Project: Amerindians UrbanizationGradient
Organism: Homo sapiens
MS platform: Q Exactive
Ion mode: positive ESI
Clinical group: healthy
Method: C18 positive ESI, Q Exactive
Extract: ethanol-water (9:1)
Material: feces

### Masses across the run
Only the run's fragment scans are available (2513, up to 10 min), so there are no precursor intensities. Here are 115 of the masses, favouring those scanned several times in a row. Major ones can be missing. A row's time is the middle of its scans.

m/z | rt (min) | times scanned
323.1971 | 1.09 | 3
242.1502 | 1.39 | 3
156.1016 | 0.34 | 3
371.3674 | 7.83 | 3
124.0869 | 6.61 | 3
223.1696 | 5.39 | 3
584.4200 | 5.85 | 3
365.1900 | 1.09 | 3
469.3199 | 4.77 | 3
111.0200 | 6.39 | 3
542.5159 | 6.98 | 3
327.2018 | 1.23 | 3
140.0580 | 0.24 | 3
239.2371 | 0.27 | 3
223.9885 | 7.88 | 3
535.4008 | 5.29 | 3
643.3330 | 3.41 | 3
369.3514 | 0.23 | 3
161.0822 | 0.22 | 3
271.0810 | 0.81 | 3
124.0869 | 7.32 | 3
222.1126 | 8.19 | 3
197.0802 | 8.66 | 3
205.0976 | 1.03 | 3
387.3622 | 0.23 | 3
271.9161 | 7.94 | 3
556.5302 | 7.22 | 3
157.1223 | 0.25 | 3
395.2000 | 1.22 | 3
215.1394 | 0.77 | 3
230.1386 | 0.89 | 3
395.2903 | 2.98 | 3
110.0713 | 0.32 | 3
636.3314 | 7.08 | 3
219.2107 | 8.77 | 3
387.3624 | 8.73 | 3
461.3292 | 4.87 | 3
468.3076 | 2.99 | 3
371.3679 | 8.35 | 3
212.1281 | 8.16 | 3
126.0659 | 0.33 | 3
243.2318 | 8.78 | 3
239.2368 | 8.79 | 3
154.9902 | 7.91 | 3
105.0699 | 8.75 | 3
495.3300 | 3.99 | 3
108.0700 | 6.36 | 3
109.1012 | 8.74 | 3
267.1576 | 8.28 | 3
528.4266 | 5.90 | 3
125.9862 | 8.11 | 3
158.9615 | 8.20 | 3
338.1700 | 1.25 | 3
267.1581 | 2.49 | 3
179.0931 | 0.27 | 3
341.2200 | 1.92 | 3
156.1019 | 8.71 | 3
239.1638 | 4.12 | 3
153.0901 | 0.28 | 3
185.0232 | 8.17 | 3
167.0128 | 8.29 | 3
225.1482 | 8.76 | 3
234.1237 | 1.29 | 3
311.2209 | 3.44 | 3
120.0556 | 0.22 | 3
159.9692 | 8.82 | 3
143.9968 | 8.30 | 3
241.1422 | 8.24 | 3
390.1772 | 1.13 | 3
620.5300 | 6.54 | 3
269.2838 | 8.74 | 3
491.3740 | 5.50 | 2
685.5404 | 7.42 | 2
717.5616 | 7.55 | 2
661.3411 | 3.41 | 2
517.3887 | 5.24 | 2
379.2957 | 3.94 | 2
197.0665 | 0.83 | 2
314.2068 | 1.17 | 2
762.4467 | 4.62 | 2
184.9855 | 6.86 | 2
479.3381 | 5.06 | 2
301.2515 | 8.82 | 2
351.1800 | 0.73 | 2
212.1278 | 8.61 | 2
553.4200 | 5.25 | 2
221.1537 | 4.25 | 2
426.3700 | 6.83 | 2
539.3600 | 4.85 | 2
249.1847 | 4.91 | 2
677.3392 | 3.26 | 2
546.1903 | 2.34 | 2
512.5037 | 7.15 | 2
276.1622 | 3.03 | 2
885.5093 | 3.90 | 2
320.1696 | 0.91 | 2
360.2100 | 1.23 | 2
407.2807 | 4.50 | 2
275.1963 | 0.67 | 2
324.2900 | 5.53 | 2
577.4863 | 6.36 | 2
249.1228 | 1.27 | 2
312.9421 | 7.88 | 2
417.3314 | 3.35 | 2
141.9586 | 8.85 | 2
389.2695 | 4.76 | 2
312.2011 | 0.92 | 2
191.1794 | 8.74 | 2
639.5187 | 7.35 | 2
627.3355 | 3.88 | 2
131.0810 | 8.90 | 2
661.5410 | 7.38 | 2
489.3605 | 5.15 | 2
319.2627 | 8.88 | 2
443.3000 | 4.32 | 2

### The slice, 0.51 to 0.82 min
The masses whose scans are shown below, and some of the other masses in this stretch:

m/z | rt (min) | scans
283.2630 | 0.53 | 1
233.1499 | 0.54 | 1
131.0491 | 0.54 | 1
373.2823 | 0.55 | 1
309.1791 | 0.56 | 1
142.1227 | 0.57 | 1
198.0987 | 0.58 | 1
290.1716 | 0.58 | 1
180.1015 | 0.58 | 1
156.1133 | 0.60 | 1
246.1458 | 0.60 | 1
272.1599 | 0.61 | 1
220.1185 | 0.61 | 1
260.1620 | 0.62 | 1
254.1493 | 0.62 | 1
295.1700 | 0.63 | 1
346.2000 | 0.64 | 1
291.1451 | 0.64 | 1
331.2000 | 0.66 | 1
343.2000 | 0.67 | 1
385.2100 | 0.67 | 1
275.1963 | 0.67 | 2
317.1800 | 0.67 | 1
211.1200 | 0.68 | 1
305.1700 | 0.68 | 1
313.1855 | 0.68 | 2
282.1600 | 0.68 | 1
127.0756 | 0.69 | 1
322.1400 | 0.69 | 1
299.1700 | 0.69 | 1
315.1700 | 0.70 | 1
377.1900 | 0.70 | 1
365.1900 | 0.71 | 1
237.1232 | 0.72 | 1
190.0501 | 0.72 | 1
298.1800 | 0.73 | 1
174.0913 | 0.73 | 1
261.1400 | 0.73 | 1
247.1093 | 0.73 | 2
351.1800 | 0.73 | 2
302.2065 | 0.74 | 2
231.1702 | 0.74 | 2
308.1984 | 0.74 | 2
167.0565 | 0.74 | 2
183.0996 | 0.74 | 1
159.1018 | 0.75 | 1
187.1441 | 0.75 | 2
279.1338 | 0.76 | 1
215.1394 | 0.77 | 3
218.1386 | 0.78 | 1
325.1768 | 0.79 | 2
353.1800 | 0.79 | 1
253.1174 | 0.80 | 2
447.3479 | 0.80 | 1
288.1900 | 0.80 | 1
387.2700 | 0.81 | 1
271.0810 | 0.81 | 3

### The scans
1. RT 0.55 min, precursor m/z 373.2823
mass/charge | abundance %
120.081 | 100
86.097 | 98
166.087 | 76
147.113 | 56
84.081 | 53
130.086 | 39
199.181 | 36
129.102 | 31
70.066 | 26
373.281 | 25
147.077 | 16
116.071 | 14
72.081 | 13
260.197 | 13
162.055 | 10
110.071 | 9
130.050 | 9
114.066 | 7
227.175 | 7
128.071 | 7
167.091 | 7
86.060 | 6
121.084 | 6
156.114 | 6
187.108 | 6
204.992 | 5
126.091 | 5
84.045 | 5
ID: isoleucylisoleucyllysine, CCC(C)C(N)C(=O)NC(C(=O)NC(CCCCN)C(=O)O)C(C)CC or a close isomer (C18H36N4O4, [M+H]+). (p = 0.90).
Annotated peaks:
  70.066 C4H8N+
  72.081 C4H10N+
  84.045 C4H6NO+
  84.081 C5H10N+
  86.060 C4H8NO+
  86.097 C5H12N+
  110.071 C5H8N3+
  114.066 C4H8N3O+
  116.071 C5H10NO2+
  120.081 C8H10N+
  126.091 C7H12NO+
  128.071 C6H10NO2+
  129.102 C6H13N2O+
  130.050 C5H8NO3+
  130.086 C6H12NO2+
  147.077 C5H11N2O3+
  147.113 C6H15N2O2+
  156.114 C7H14N3O+
  162.055 C9H8NO2+
  166.087 C9H12NO2+
  187.108 C8H15N2O3+
  199.181 C11H23N2O+
  227.175 C12H23N2O2+
  260.197 C12H26N3O3+
  373.281 precursor

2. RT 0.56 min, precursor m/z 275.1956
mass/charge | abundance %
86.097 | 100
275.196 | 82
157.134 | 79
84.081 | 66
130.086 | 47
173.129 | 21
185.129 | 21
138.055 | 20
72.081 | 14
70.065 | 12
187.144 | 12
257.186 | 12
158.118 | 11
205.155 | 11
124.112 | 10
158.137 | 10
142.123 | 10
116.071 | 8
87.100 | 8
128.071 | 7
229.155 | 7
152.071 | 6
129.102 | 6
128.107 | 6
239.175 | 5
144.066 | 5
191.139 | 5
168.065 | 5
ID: Likely formula C13H26N2O4 ([M+H]+, ion C13H27N2O4+). (p = 0.91). Likely class: Carboxylic acids and derivatives.
Annotated peaks:
  70.065 C4H8N+
  72.081 C4H10N+
  84.081 C5H10N+
  86.097 C5H12N+
  116.071 C5H10NO2+
  124.112 C8H14N+
  128.071 C6H10NO2+
  128.107 C7H14NO+
  129.102 C6H13N2O+
  130.086 C6H12NO2+
  138.055 C7H8NO2+
  142.123 C8H16NO+
  144.066 C6H10NO3+
  157.134 C8H17N2O+
  158.118 C8H16NO2+
  173.129 C8H17N2O2+
  185.129 C9H17N2O2+
  187.144 C9H19N2O2+
  191.139 C8H19N2O3+
  205.155 C9H21N2O3+
  229.155 C11H21N2O3+
  239.175 C13H23N2O2+
  257.186 C13H25N2O3+
  275.196 precursor
Candidates for C13H26N2O4 [M+H]+, with the chance of each:
  CCCC(=O)NC(CCCCNCC(C)O)C(=O)O (in silico) (0.13)
  none of these (0.87)

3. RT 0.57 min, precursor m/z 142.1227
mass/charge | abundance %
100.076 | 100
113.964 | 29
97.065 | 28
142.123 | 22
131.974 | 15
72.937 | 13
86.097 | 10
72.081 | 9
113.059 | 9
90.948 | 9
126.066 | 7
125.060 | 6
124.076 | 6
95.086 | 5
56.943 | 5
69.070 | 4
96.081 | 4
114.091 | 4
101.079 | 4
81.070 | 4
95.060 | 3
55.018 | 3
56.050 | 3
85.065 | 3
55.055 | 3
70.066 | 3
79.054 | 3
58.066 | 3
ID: Likely formula C8H15NO ([M+H]+, ion C8H16NO+). (p = 0.82).
Annotated peaks:
  72.081 C4H10N+
  86.097 C5H12N+
  95.086 C7H11+
  97.065 C6H9O+
  100.076 C5H10NO+
  142.123 precursor

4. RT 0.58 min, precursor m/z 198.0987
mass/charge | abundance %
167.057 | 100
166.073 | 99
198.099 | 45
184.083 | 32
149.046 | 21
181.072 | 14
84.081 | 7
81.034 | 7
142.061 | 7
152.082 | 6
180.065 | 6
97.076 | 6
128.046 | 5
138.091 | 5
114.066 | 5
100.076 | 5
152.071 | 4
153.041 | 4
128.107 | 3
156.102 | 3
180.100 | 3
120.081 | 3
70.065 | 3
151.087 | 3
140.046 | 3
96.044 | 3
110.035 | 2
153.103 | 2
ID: Likely formula C7H11N5O2 ([M+H]+, ion C7H12N5O2+). (p = 0.91).
Annotated peaks:
  84.081 C5H10N+
  97.076 C5H9N2+
  100.076 C5H10NO+
  114.066 C4H8N3O+
  128.046 C4H6N3O2+
  142.061 C5H8N3O2+
  149.046 C6H5N4O+
  166.073 C6H8N5O+
  167.057 C6H7N4O2+
  181.072 C7H9N4O2+
  184.083 C6H10N5O2+
  198.099 precursor

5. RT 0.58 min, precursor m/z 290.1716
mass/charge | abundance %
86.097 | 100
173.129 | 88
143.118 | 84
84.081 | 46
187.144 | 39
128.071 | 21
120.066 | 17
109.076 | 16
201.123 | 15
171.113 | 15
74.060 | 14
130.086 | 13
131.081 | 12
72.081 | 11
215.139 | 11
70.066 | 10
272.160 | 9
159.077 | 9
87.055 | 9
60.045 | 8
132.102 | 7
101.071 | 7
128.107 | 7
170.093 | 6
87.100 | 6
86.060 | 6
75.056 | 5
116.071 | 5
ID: Likely formula C12H23N3O5 ([M+H]+, ion C12H24N3O5+). (p = 0.96).
Annotated peaks:
  60.045 C2H6NO+
  70.066 C4H8N+
  72.081 C4H10N+
  74.060 C3H8NO+
  75.056 C2H7N2O+
  84.081 C5H10N+
  86.060 C4H8NO+
  86.097 C5H12N+
  87.055 C3H7N2O+
  101.071 C4H9N2O+
  109.076 C6H9N2+
  116.071 C5H10NO2+
  120.066 C4H10NO3+
  128.071 C6H10NO2+
  128.107 C7H14NO+
  130.086 C6H12NO2+
  131.081 C5H11N2O2+
  132.102 C6H14NO2+
  143.118 C7H15N2O+
  159.077 C6H11N2O3+
  170.093 C7H12N3O2+
  171.113 C8H15N2O2+
  173.129 C8H17N2O2+
  187.144 C9H19N2O2+
  201.123 C9H17N2O3+
  215.139 C10H19N2O3+
  272.160 C12H22N3O4+
Candidates for C12H23N3O5 [M+H]+, with the chance of each:
  Gly-Thr-Ile, CCC(C)C(NC(=O)C(NC(=O)CN)C(C)O)C(=O)O (0.08)
  Ser-Ala-Ile, CCC(C)C(NC(=O)C(C)NC(=O)C(N)CO)C(=O)O (0.04)
  Gly-Ile-Thr, CCC(C)C(NC(=O)CN)C(=O)NC(C(=O)O)C(C)O (0.04)
  none of these (0.84)

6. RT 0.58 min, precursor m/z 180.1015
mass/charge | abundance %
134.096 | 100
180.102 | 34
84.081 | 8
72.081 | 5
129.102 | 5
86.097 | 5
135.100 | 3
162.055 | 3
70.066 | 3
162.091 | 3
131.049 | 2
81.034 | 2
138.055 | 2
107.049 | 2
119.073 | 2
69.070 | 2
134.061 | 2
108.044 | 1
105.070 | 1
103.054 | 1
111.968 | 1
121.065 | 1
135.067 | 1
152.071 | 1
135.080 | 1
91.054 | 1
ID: [M+H]+ of C10H13NO2; best candidate, uncertain: N-Methylphenylalanine, CNC(Cc1ccccc1)C(=O)O. (p = 0.62).
Annotated peaks:
  72.081 C4H10N+
  84.081 C5H10N+
  134.096 C9H12N+
  180.102 precursor
Candidates for C10H13NO2 [M+H]+, with the chance of each:
  N-Methylphenylalanine, CNC(Cc1ccccc1)C(=O)O (0.62)
  none of these (0.38)

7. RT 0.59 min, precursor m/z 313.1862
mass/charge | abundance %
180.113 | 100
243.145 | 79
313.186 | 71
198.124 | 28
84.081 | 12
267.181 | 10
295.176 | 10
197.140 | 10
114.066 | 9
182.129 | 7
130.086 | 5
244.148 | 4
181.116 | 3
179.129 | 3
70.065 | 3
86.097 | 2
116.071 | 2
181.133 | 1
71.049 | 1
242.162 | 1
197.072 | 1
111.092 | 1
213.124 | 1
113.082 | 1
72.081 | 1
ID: Likely formula C14H24N4O4 ([M+H]+, ion C14H25N4O4+). (p = 0.74).
Annotated peaks:
  84.081 C5H10N+
  114.066 C4H8N3O+
  130.086 C6H12NO2+
  180.113 C9H14N3O+
  182.129 C9H16N3O+
  197.140 C9H17N4O+
  198.124 C9H16N3O2+
  243.145 C10H19N4O3+
  267.181 C13H23N4O2+
  295.176 C14H23N4O3+
  313.186 precursor

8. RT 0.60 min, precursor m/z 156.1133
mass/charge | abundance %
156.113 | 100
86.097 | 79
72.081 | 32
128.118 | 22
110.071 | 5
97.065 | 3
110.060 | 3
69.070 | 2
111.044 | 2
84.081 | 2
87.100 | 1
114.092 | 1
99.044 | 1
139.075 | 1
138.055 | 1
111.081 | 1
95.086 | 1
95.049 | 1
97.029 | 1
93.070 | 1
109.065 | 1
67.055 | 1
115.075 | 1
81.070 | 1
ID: Composition C7H14N3O+; not identified further. (p = 0.95).
Annotated peaks:
  72.081 C4H10N+
  86.097 C5H12N+
  97.065 C6H9O+
  110.071 C5H8N3+
  128.118 C6H14N3+
  156.113 precursor

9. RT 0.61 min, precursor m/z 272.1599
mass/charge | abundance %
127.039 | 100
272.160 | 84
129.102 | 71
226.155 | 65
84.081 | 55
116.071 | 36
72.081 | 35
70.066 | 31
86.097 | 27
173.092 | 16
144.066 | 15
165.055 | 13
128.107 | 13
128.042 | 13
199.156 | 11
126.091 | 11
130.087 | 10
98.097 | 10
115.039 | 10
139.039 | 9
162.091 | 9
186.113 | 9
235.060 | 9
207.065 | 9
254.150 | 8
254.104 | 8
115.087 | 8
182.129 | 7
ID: Comes out with scan 5, and together they fit one molecule, C12H23N3O5, as [M+H]+ there and [M+H-H2O]+ here. That would make the ion C12H22N3O4+.
Annotated peaks:
  70.066 C4H8N+
  72.081 C4H10N+
  84.081 C5H10N+
  86.097 C5H12N+
  98.097 C6H12N+
  115.039 C5H7O3+
  115.087 C5H11N2O+
  116.071 C5H10NO2+
  126.091 C7H12NO+
  127.039 C6H7O3+
  128.107 C7H14NO+
  129.102 C6H13N2O+
  130.087 C6H12NO2+
  139.039 C7H7O3+
  144.066 C6H10NO3+
  162.091 C10H12NO+
  165.055 C9H9O3+
  173.092 C7H13N2O3+
  182.129 C9H16N3O+
  186.113 C9H16NO3+
  226.155 C11H20N3O2+
  254.150 C12H20N3O3+
  272.160 precursor
Candidates for C12H21N3O4 [M+H]+, with the chance of each:
  Val-Gly-Pro, CC(C)C(N)C(=O)NCC(=O)N1CCCC1C(=O)O (0.12)
  Gly-Val-Pro, CC(C)C(NC(=O)CN)C(=O)N1CCCC1C(=O)O (0.03)
  none of these (0.85)

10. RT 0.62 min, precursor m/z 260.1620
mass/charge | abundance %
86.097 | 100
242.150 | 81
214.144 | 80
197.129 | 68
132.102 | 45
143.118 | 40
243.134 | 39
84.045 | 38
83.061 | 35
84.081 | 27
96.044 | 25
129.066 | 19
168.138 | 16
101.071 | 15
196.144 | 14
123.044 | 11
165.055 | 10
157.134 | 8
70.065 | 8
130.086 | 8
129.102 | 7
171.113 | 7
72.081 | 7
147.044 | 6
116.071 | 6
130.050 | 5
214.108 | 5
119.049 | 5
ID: Likely formula C11H21N3O4 ([M+H]+, ion C11H22N3O4+). (p = 0.95).
Annotated peaks:
  70.065 C4H8N+
  72.081 C4H10N+
  83.061 C4H7N2+
  84.045 C4H6NO+
  84.081 C5H10N+
  86.097 C5H12N+
  96.044 C5H6NO+
  101.071 C4H9N2O+
  116.071 C5H10NO2+
  119.049 C8H7O+
  123.044 C7H7O2+
  129.066 C5H9N2O2+
  129.102 C6H13N2O+
  130.050 C5H8NO3+
  130.086 C6H12NO2+
  132.102 C6H14NO2+
  143.118 C7H15N2O+
  157.134 C8H17N2O+
  168.138 C10H18NO+
  171.113 C8H15N2O2+
  196.144 C10H18N3O+
  197.129 C10H17N2O2+
  214.108 C10H16NO4+
  242.150 C11H20N3O3+
  243.134 C11H19N2O4+
Candidates for C11H21N3O4 [M+H]+, with the chance of each:
  Gln-Ile, CCC(C)C(NC(=O)C(N)CCC(N)=O)C(=O)O (0.10)
  Gln-Leu, CC(C)CC(NC(=O)C(N)CCC(N)=O)C(=O)O (0.06)
  none of these (0.84)

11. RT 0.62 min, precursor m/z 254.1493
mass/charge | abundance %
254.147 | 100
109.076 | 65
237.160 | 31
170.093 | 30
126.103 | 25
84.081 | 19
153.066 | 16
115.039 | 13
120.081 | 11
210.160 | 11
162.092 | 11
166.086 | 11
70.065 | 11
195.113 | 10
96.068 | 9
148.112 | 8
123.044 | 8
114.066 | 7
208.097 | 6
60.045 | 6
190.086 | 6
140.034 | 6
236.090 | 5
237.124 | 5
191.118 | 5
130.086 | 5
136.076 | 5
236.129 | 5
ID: Neutral losses: CO2 to 210.160. Fragments with one fitting formula: 148.112 C10H14N+, 140.034 C6H6NO3+, 120.081 C8H10N+, 115.039 C5H7O3+, 109.076 C6H9N2+, 84.081 C5H10N+, 70.065 C4H8N+, 60.045 C2H6NO+. Often a marker: 120.081 (phenylalanine immonium), 84.081 (lysine or pipecolate immonium), 70.065 (proline immonium); isomers are possible.

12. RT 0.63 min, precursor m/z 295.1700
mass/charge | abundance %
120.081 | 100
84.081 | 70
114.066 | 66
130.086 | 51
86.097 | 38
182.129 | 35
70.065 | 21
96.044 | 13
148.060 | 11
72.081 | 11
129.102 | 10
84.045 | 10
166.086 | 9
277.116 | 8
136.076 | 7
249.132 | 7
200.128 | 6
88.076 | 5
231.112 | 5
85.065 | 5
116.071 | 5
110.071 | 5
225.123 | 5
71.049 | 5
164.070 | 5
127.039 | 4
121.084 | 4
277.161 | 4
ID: Fragments with one fitting formula: 120.081 C8H10N+, 116.071 C5H10NO2+, 88.076 C4H10NO+, 86.097 C5H12N+, 84.081 C5H10N+, 84.045 C4H6NO+, 72.081 C4H10N+, 70.065 C4H8N+. Often a marker: 120.081 (phenylalanine immonium), 86.097 (leucine or isoleucine immonium), 84.081 (lysine or pipecolate immonium); isomers are possible.

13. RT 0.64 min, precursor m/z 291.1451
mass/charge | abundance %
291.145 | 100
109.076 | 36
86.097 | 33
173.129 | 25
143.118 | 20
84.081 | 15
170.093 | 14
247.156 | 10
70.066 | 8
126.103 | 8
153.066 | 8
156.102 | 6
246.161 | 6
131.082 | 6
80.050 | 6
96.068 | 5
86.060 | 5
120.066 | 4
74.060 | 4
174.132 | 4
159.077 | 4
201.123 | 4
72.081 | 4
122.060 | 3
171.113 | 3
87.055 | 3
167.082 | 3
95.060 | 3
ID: Best ion formula, uncertain: C14H19N4O3+. (p = 0.59).
Annotated peaks:
  70.066 C4H8N+
  72.081 C4H10N+
  74.060 C3H8NO+
  80.050 C5H6N+
  84.081 C5H10N+
  86.060 C4H8NO+
  86.097 C5H12N+
  87.055 C3H7N2O+
  95.060 C5H7N2+
  109.076 C6H9N2+
  120.066 C4H10NO3+
  122.060 C7H8NO+
  126.103 C6H12N3+
  131.082 C5H11N2O2+
  143.118 C7H15N2O+
  153.066 C7H9N2O2+
  156.102 C8H14NO2+
  159.077 C6H11N2O3+
  167.082 C8H11N2O2+
  170.093 C7H12N3O2+
  171.113 C8H15N2O2+
  247.156 C13H19N4O+
  291.145 precursor

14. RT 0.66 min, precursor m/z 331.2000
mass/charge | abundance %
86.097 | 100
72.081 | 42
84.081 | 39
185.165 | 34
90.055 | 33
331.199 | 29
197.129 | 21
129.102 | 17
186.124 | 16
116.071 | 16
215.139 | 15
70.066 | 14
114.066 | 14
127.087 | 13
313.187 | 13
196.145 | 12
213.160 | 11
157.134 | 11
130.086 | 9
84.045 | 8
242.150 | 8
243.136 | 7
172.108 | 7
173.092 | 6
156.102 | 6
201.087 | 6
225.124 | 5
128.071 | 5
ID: Likely formula C14H26N4O5 ([M+H]+, ion C14H27N4O5+). (p = 0.94).
Annotated peaks:
  70.066 C4H8N+
  72.081 C4H10N+
  84.045 C4H6NO+
  84.081 C5H10N+
  86.097 C5H12N+
  90.055 C3H8NO2+
  114.066 C4H8N3O+
  116.071 C5H10NO2+
  127.087 C6H11N2O+
  128.071 C6H10NO2+
  129.102 C6H13N2O+
  130.086 C6H12NO2+
  156.102 C8H14NO2+
  157.134 C8H17N2O+
  172.108 C7H14N3O2+
  173.092 C7H13N2O3+
  185.165 C10H21N2O+
  186.124 C8H16N3O2+
  196.145 C10H18N3O+
  197.129 C10H17N2O2+
  201.087 C8H13N2O4+
  213.160 C11H21N2O2+
  215.139 C10H19N2O3+
  225.124 C11H17N2O3+
  242.150 C11H20N3O3+
  313.187 C14H25N4O4+
  331.199 precursor

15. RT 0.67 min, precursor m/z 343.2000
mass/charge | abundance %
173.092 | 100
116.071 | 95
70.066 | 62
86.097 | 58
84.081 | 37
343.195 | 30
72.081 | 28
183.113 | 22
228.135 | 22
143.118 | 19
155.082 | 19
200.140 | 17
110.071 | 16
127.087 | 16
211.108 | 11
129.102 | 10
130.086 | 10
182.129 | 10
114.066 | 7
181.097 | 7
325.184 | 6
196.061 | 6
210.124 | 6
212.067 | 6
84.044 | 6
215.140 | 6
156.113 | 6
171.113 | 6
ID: Likely formula C15H26N4O5 ([M+H]+, ion C15H27N4O5+). (p = 0.95).
Annotated peaks:
  70.066 C4H8N+
  72.081 C4H10N+
  84.044 C4H6NO+
  84.081 C5H10N+
  86.097 C5H12N+
  110.071 C5H8N3+
  114.066 C4H8N3O+
  116.071 C5H10NO2+
  127.087 C6H11N2O+
  129.102 C6H13N2O+
  130.086 C6H12NO2+
  143.118 C7H15N2O+
  155.082 C7H11N2O2+
  156.113 C7H14N3O+
  171.113 C8H15N2O2+
  173.092 C7H13N2O3+
  181.097 C9H13N2O2+
  182.129 C9H16N3O+
  183.113 C9H15N2O2+
  196.061 C9H10NO4+
  200.140 C9H18N3O2+
  210.124 C10H16N3O2+
  211.108 C10H15N2O3+
  212.067 C8H10N3O4+
  215.140 C10H19N2O3+
  228.135 C10H18N3O3+
  343.195 precursor

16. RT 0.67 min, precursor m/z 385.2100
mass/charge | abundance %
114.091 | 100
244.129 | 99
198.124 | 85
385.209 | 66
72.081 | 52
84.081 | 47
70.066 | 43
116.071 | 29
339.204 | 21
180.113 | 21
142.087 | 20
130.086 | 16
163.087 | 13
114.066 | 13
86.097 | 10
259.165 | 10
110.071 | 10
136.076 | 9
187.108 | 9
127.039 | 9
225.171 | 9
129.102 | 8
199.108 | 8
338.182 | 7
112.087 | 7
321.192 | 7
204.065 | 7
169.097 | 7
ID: Formula candidates: C17H29N4O6+, score 0.12. Neutral losses: CH2O2 to 339.204. Fragments with one fitting formula: 116.071 C5H10NO2+, 86.097 C5H12N+, 84.081 C5H10N+, 72.081 C4H10N+, 70.066 C4H8N+. Often a marker: 84.081 (lysine or pipecolate immonium), 70.066 (proline immonium); isomers are possible.

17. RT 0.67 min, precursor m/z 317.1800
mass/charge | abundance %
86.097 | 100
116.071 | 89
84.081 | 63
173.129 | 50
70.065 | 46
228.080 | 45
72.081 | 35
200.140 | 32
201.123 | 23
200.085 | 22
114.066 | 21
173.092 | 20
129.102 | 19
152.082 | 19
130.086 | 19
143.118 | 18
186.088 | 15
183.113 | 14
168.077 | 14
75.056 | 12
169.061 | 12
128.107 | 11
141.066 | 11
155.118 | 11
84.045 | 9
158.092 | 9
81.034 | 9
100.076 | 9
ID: Likely formula C13H24N4O5 ([M+H]+, ion C13H25N4O5+). (p = 0.78).
Annotated peaks:
  70.065 C4H8N+
  72.081 C4H10N+
  75.056 C2H7N2O+
  81.034 C5H5O+
  84.045 C4H6NO+
  84.081 C5H10N+
  86.097 C5H12N+
  100.076 C5H10NO+
  114.066 C4H8N3O+
  116.071 C5H10NO2+
  128.107 C7H14NO+
  129.102 C6H13N2O+
  130.086 C6H12NO2+
  141.066 C6H9N2O2+
  143.118 C7H15N2O+
  152.082 C7H10N3O+
  155.118 C8H15N2O+
  158.092 C6H12N3O2+
  168.077 C7H10N3O2+
  169.061 C7H9N2O3+
  173.092 C7H13N2O3+
  173.129 C8H17N2O2+
  183.113 C9H15N2O2+
  186.088 C7H12N3O3+
  200.140 C9H18N3O2+
  201.123 C9H17N2O3+

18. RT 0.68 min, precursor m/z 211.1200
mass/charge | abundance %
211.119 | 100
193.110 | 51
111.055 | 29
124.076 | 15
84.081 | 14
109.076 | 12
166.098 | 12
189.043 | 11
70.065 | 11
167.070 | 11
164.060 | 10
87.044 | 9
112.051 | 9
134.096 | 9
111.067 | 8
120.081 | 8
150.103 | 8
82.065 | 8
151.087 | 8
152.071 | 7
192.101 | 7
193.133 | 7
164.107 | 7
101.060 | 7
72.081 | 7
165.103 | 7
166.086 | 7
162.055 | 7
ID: Likely formula C9H14N4O2 ([M+H]+, ion C9H15N4O2+). This scan alone may not settle the call. (p = 0.85).
Annotated peaks:
  70.065 C4H8N+
  72.081 C4H10N+
  82.065 C5H8N+
  84.081 C5H10N+
  87.044 C4H7O2+
  101.060 C5H9O2+
  109.076 C6H9N2+
  111.055 C5H7N2O+
  111.067 C4H7N4+
  112.051 C4H6N3O+
  120.081 C8H10N+
  124.076 C7H10NO+
  150.103 C8H12N3+
  151.087 C8H11N2O+
  152.071 C8H10NO2+
  164.107 C8H12N4+•
  166.098 C8H12N3O+
  192.101 C9H12N4O+•
  193.110 C9H13N4O+
  211.119 precursor

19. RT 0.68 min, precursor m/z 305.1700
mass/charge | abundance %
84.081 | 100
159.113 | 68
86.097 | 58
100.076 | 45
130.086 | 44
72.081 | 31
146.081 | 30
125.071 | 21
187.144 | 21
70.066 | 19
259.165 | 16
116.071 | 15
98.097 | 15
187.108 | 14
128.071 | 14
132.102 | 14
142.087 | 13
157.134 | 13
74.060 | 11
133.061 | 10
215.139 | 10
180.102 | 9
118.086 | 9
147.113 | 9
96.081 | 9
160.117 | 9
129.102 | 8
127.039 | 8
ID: Likely formula C13H24N2O6 ([M+H]+, ion C13H25N2O6+). (p = 0.73).
Annotated peaks:
  70.066 C4H8N+
  72.081 C4H10N+
  74.060 C3H8NO+
  84.081 C5H10N+
  86.097 C5H12N+
  96.081 C6H10N+
  98.097 C6H12N+
  100.076 C5H10NO+
  116.071 C5H10NO2+
  118.086 C5H12NO2+
  125.071 C6H9N2O+
  127.039 C6H7O3+
  128.071 C6H10NO2+
  129.102 C6H13N2O+
  130.086 C6H12NO2+
  132.102 C6H14NO2+
  133.061 C4H9N2O3+
  142.087 C7H12NO2+
  146.081 C6H12NO3+
  147.113 C6H15N2O2+
  157.134 C8H17N2O+
  159.113 C7H15N2O2+
  180.102 C10H14NO2+
  187.108 C8H15N2O3+
  187.144 C9H19N2O2+
  215.139 C10H19N2O3+
  259.165 C12H23N2O4+
Candidates for C13H24N2O6 [M+H]+, with the chance of each:
  O=C(O)C(CCO)N1CCCN(C(CCO)C(=O)O)CC1 (0.29)
  O=C(O)CN1CCCN(CC(=O)O)CCOCCOCC1 (0.06)
  none of these (0.65)

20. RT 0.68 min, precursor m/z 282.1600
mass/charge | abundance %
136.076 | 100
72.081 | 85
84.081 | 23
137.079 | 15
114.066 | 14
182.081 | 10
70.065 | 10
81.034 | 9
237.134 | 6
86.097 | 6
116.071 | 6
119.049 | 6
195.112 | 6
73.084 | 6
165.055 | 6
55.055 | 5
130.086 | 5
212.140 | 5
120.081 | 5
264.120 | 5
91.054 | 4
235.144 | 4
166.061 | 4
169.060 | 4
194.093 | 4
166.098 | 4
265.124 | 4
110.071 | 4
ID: Likely formula C17H19N3O ([M+H]+, ion C17H20N3O+). (p = 0.79).
Annotated peaks:
  55.055 C4H7+
  70.065 C4H8N+
  72.081 C4H10N+
  81.034 C5H5O+
  84.081 C5H10N+
  86.097 C5H12N+
  91.054 C7H7+
  114.066 C4H8N3O+
  119.049 C8H7O+
  120.081 C8H10N+
  136.076 C8H10NO+

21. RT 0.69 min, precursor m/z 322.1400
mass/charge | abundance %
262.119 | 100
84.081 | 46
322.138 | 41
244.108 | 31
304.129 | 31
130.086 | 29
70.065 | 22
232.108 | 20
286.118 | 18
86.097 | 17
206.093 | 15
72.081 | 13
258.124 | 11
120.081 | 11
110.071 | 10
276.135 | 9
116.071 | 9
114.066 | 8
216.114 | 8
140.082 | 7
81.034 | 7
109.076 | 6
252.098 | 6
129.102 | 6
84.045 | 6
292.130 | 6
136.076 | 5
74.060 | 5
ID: Likely formula C15H19N3O5 ([M+H]+, ion C15H20N3O5+). (p = 0.91).
Annotated peaks:
  70.065 C4H8N+
  72.081 C4H10N+
  74.060 C3H8NO+
  81.034 C5H5O+
  84.045 C4H6NO+
  84.081 C5H10N+
  86.097 C5H12N+
  109.076 C6H9N2+
  110.071 C5H8N3+
  114.066 C4H8N3O+
  116.071 C5H10NO2+
  120.081 C8H10N+
  129.102 C6H13N2O+
  130.086 C6H12NO2+
  136.076 C8H10NO+
  140.082 C6H10N3O+
  206.093 C10H12N3O2+
  216.114 C12H14N3O+
  232.108 C12H14N3O2+
  244.108 C13H14N3O2+
  252.098 C11H14N3O4+
  258.124 C14H16N3O2+
  262.119 C13H16N3O3+
  276.135 C14H18N3O3+
  286.118 C15H16N3O3+
  292.130 C14H18N3O4+
  304.129 C15H18N3O4+
  322.138 precursor

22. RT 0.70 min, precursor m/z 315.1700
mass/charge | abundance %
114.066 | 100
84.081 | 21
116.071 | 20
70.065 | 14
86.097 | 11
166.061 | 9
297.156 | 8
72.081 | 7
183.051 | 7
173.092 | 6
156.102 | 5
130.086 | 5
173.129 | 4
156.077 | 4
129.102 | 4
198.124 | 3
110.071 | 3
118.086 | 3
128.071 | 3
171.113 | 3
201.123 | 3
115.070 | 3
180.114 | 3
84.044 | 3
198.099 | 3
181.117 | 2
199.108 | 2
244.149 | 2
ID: Best ion formula, uncertain: C18H23N2O3+. The call may need more than this one scan.

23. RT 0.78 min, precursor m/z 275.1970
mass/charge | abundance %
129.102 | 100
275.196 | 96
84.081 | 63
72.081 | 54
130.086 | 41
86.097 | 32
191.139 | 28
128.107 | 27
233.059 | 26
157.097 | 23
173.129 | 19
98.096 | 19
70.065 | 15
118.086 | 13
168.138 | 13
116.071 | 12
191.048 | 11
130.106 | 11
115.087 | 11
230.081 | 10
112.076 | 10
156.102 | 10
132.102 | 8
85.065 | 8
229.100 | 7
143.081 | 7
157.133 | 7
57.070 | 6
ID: Likely formula C13H26N2O4 ([M+H]+, ion C13H27N2O4+). (p = 0.81).
Annotated peaks:
  57.070 C4H9+
  70.065 C4H8N+
  72.081 C4H10N+
  84.081 C5H10N+
  85.065 C5H9O+
  86.097 C5H12N+
  98.096 C6H12N+
  112.076 C6H10NO+
  115.087 C5H11N2O+
  116.071 C5H10NO2+
  118.086 C5H12NO2+
  128.107 C7H14NO+
  129.102 C6H13N2O+
  130.086 C6H12NO2+
  132.102 C6H14NO2+
  143.081 C6H11N2O2+
  156.102 C8H14NO2+
  157.097 C7H13N2O2+
  157.133 C8H17N2O+
  168.138 C10H18NO+
  173.129 C8H17N2O2+
  191.139 C8H19N2O3+
  275.196 precursor
Candidates for C13H26N2O4 [M+H]+, with the chance of each:
  6-amino-2-(2-hydroxyheptanoylamino)hexanoic acid, CCCCCC(O)C(=O)NC(CCCCN)C(=O)O (0.05)
  CCCCC(O)CC(=O)NC(CCCCN)C(=O)O (in silico) (0.05)
  none of these (0.90)

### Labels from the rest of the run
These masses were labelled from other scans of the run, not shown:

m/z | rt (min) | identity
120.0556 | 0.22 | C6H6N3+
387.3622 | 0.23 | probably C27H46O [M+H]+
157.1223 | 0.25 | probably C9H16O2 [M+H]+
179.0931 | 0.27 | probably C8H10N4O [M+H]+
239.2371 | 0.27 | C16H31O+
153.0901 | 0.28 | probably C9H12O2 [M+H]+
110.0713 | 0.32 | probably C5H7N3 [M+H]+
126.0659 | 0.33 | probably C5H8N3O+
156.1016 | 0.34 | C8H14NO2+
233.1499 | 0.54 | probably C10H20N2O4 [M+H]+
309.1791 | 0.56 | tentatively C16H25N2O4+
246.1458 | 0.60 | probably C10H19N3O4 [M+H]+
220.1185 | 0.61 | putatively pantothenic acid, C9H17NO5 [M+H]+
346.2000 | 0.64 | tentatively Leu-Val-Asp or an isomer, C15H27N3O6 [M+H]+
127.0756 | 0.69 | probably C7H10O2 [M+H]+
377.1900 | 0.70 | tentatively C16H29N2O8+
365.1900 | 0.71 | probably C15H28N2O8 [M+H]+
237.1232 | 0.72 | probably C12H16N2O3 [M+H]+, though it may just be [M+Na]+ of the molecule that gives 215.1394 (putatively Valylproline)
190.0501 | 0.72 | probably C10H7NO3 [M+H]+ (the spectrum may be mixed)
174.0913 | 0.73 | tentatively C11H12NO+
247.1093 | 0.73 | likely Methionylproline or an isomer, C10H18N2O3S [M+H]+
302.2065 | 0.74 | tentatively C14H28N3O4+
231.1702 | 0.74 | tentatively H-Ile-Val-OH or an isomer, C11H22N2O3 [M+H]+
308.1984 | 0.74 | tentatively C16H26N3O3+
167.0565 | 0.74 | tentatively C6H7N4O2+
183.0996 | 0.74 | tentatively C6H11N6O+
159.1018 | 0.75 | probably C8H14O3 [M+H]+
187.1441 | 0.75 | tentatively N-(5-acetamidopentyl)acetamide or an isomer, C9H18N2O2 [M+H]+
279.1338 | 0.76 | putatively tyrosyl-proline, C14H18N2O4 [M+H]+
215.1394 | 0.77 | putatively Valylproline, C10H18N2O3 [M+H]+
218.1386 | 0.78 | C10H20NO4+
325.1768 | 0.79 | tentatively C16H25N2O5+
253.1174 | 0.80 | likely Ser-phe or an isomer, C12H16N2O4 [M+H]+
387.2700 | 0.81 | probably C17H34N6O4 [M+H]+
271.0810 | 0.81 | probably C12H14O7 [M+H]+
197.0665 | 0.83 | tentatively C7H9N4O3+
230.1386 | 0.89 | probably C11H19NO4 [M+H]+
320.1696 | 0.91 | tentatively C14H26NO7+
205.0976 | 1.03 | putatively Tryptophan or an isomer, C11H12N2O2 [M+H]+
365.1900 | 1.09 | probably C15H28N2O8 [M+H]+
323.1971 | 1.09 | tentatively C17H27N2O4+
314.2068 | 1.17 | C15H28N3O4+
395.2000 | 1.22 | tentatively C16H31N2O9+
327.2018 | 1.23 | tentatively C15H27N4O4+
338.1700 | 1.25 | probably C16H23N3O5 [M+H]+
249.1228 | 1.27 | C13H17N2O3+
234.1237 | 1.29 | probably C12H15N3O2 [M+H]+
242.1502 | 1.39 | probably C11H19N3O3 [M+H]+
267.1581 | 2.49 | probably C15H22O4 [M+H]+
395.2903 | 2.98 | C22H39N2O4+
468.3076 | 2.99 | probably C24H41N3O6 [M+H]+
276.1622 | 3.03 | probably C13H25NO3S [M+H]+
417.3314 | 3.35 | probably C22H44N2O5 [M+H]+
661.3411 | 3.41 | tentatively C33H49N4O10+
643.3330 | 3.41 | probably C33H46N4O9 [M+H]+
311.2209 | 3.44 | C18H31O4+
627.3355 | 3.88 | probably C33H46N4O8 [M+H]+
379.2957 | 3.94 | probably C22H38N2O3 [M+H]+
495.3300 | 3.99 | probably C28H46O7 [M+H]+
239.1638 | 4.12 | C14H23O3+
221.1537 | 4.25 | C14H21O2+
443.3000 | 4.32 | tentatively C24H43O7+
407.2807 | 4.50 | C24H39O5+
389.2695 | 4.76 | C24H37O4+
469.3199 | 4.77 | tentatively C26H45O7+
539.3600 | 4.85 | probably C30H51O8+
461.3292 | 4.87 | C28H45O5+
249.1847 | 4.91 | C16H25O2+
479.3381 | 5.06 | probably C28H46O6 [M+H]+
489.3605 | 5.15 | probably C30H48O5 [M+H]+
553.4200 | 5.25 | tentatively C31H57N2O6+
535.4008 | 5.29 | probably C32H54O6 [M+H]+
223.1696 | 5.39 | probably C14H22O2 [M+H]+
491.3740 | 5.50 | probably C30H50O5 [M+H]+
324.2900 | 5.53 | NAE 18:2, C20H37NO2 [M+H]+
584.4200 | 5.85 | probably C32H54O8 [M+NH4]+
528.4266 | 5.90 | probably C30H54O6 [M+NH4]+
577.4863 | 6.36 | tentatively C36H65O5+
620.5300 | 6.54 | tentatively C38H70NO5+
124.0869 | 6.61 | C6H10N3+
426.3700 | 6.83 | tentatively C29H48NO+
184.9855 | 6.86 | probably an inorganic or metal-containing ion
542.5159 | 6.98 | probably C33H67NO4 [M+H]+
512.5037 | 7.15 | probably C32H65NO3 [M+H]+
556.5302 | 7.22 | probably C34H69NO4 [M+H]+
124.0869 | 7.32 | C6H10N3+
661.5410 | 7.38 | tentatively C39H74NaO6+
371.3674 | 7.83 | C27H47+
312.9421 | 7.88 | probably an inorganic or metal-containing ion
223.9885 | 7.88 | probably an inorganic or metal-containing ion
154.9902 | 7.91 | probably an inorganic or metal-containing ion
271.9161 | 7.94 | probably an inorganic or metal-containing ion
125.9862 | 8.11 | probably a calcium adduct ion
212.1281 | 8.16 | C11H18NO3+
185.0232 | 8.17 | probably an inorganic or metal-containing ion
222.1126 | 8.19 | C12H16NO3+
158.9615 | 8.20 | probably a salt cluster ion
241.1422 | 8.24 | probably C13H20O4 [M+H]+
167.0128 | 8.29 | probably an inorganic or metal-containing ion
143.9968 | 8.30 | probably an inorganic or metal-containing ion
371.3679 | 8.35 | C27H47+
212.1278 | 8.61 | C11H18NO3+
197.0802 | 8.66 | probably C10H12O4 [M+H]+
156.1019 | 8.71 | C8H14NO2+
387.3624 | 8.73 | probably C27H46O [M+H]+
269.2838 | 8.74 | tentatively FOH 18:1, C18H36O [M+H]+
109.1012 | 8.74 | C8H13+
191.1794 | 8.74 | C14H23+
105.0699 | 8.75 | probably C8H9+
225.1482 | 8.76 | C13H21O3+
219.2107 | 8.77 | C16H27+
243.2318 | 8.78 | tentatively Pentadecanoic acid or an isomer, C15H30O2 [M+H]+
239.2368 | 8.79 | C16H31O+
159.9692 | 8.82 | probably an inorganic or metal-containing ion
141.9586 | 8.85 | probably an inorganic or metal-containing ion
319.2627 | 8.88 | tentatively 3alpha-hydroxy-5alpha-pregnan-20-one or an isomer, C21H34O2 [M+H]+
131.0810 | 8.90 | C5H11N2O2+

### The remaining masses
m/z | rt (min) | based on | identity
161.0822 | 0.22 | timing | probably [M+H-H2O]+ of the molecule that gives 179.0931 (C8H10N4O)
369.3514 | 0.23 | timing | probably [M+H-H2O]+ of the molecule that gives 387.3622 (C27H46O)
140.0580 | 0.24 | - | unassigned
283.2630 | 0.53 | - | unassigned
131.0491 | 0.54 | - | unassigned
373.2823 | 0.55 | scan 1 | isoleucylisoleucyllysine or an isomer, C18H36N4O4 [M+H]+
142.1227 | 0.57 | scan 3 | probably C8H15NO [M+H]+
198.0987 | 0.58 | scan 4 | probably C7H11N5O2 [M+H]+
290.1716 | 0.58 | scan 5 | probably C12H23N3O5 [M+H]+
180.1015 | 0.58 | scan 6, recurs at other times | tentatively N-Methylphenylalanine, C10H13NO2 [M+H]+ (perhaps background, or a peak's tail)
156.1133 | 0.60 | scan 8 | C7H14N3O+
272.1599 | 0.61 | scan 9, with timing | probably [M+H-H2O]+ of the molecule that gives 290.1716 (C12H23N3O5)
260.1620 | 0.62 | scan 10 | probably C11H21N3O4 [M+H]+
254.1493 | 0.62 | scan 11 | unassigned
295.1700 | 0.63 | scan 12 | unassigned
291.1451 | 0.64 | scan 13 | tentatively C14H19N4O3+
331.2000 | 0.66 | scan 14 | probably C14H26N4O5 [M+H]+
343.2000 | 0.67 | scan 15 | probably C15H26N4O5 [M+H]+
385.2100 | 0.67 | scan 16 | unassigned
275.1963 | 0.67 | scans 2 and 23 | probably C13H26N2O4 [M+H]+
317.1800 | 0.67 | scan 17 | probably C13H24N4O5 [M+H]+
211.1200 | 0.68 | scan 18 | probably C9H14N4O2 [M+H]+
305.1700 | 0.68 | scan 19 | probably C13H24N2O6 [M+H]+
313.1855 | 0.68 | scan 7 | probably C14H24N4O4 [M+H]+
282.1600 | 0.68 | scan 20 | probably C17H19N3O [M+H]+
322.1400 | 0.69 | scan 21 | probably C15H19N3O5 [M+H]+
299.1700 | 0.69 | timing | probably [M+H-H2O]+ of the molecule that gives 317.1800 (C13H24N4O5)
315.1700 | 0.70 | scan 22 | tentatively C18H23N2O3+
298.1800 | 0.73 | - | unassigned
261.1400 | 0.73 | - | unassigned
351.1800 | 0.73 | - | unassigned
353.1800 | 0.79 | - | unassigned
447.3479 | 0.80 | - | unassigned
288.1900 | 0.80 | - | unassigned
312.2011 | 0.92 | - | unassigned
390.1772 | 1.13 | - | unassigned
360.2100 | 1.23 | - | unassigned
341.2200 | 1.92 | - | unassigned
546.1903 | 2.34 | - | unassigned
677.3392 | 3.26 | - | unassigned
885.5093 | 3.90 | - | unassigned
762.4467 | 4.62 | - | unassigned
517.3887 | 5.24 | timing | probably [M+H-H2O]+ of the molecule that gives 535.4008 (C32H54O6)
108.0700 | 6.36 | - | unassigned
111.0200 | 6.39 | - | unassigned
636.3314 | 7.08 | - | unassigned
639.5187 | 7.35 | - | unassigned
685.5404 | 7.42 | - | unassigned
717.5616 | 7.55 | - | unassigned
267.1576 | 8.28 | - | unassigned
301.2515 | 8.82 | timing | probably [M+H-H2O]+ of the molecule that gives 319.2627 (tentatively 3alpha-hydroxy-5alpha-pregnan-20-one or an isomer)

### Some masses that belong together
- At 0.23 min, 2 masses probably come from one molecule, C27H46O: 387.3622 [M+H]+ and 369.3514 [M+H-H2O]+.
- At 0.27 min, 2 masses probably come from one molecule, C8H10N4O: 179.0931 [M+H]+ and 161.0822 [M+H-H2O]+.
- At 0.58 min, 2 masses probably come from one molecule, C12H23N3O5: 290.1716 [M+H]+ and 272.1599 [M+H-H2O]+.
- At 0.67 min, 2 masses probably come from one molecule, C13H24N4O5: 317.1800 [M+H]+ and 299.1700 [M+H-H2O]+.
- At 5.29 min, 2 masses probably come from one molecule, C32H54O6: 535.4008 [M+H]+ and 517.3887 [M+H-H2O]+.
- At 8.88 min, 2 masses probably come from one molecule, tentatively 3alpha-hydroxy-5alpha-pregnan-20-one or an isomer (C21H34O2): 319.2627 [M+H]+ and 301.2515 [M+H-H2O]+.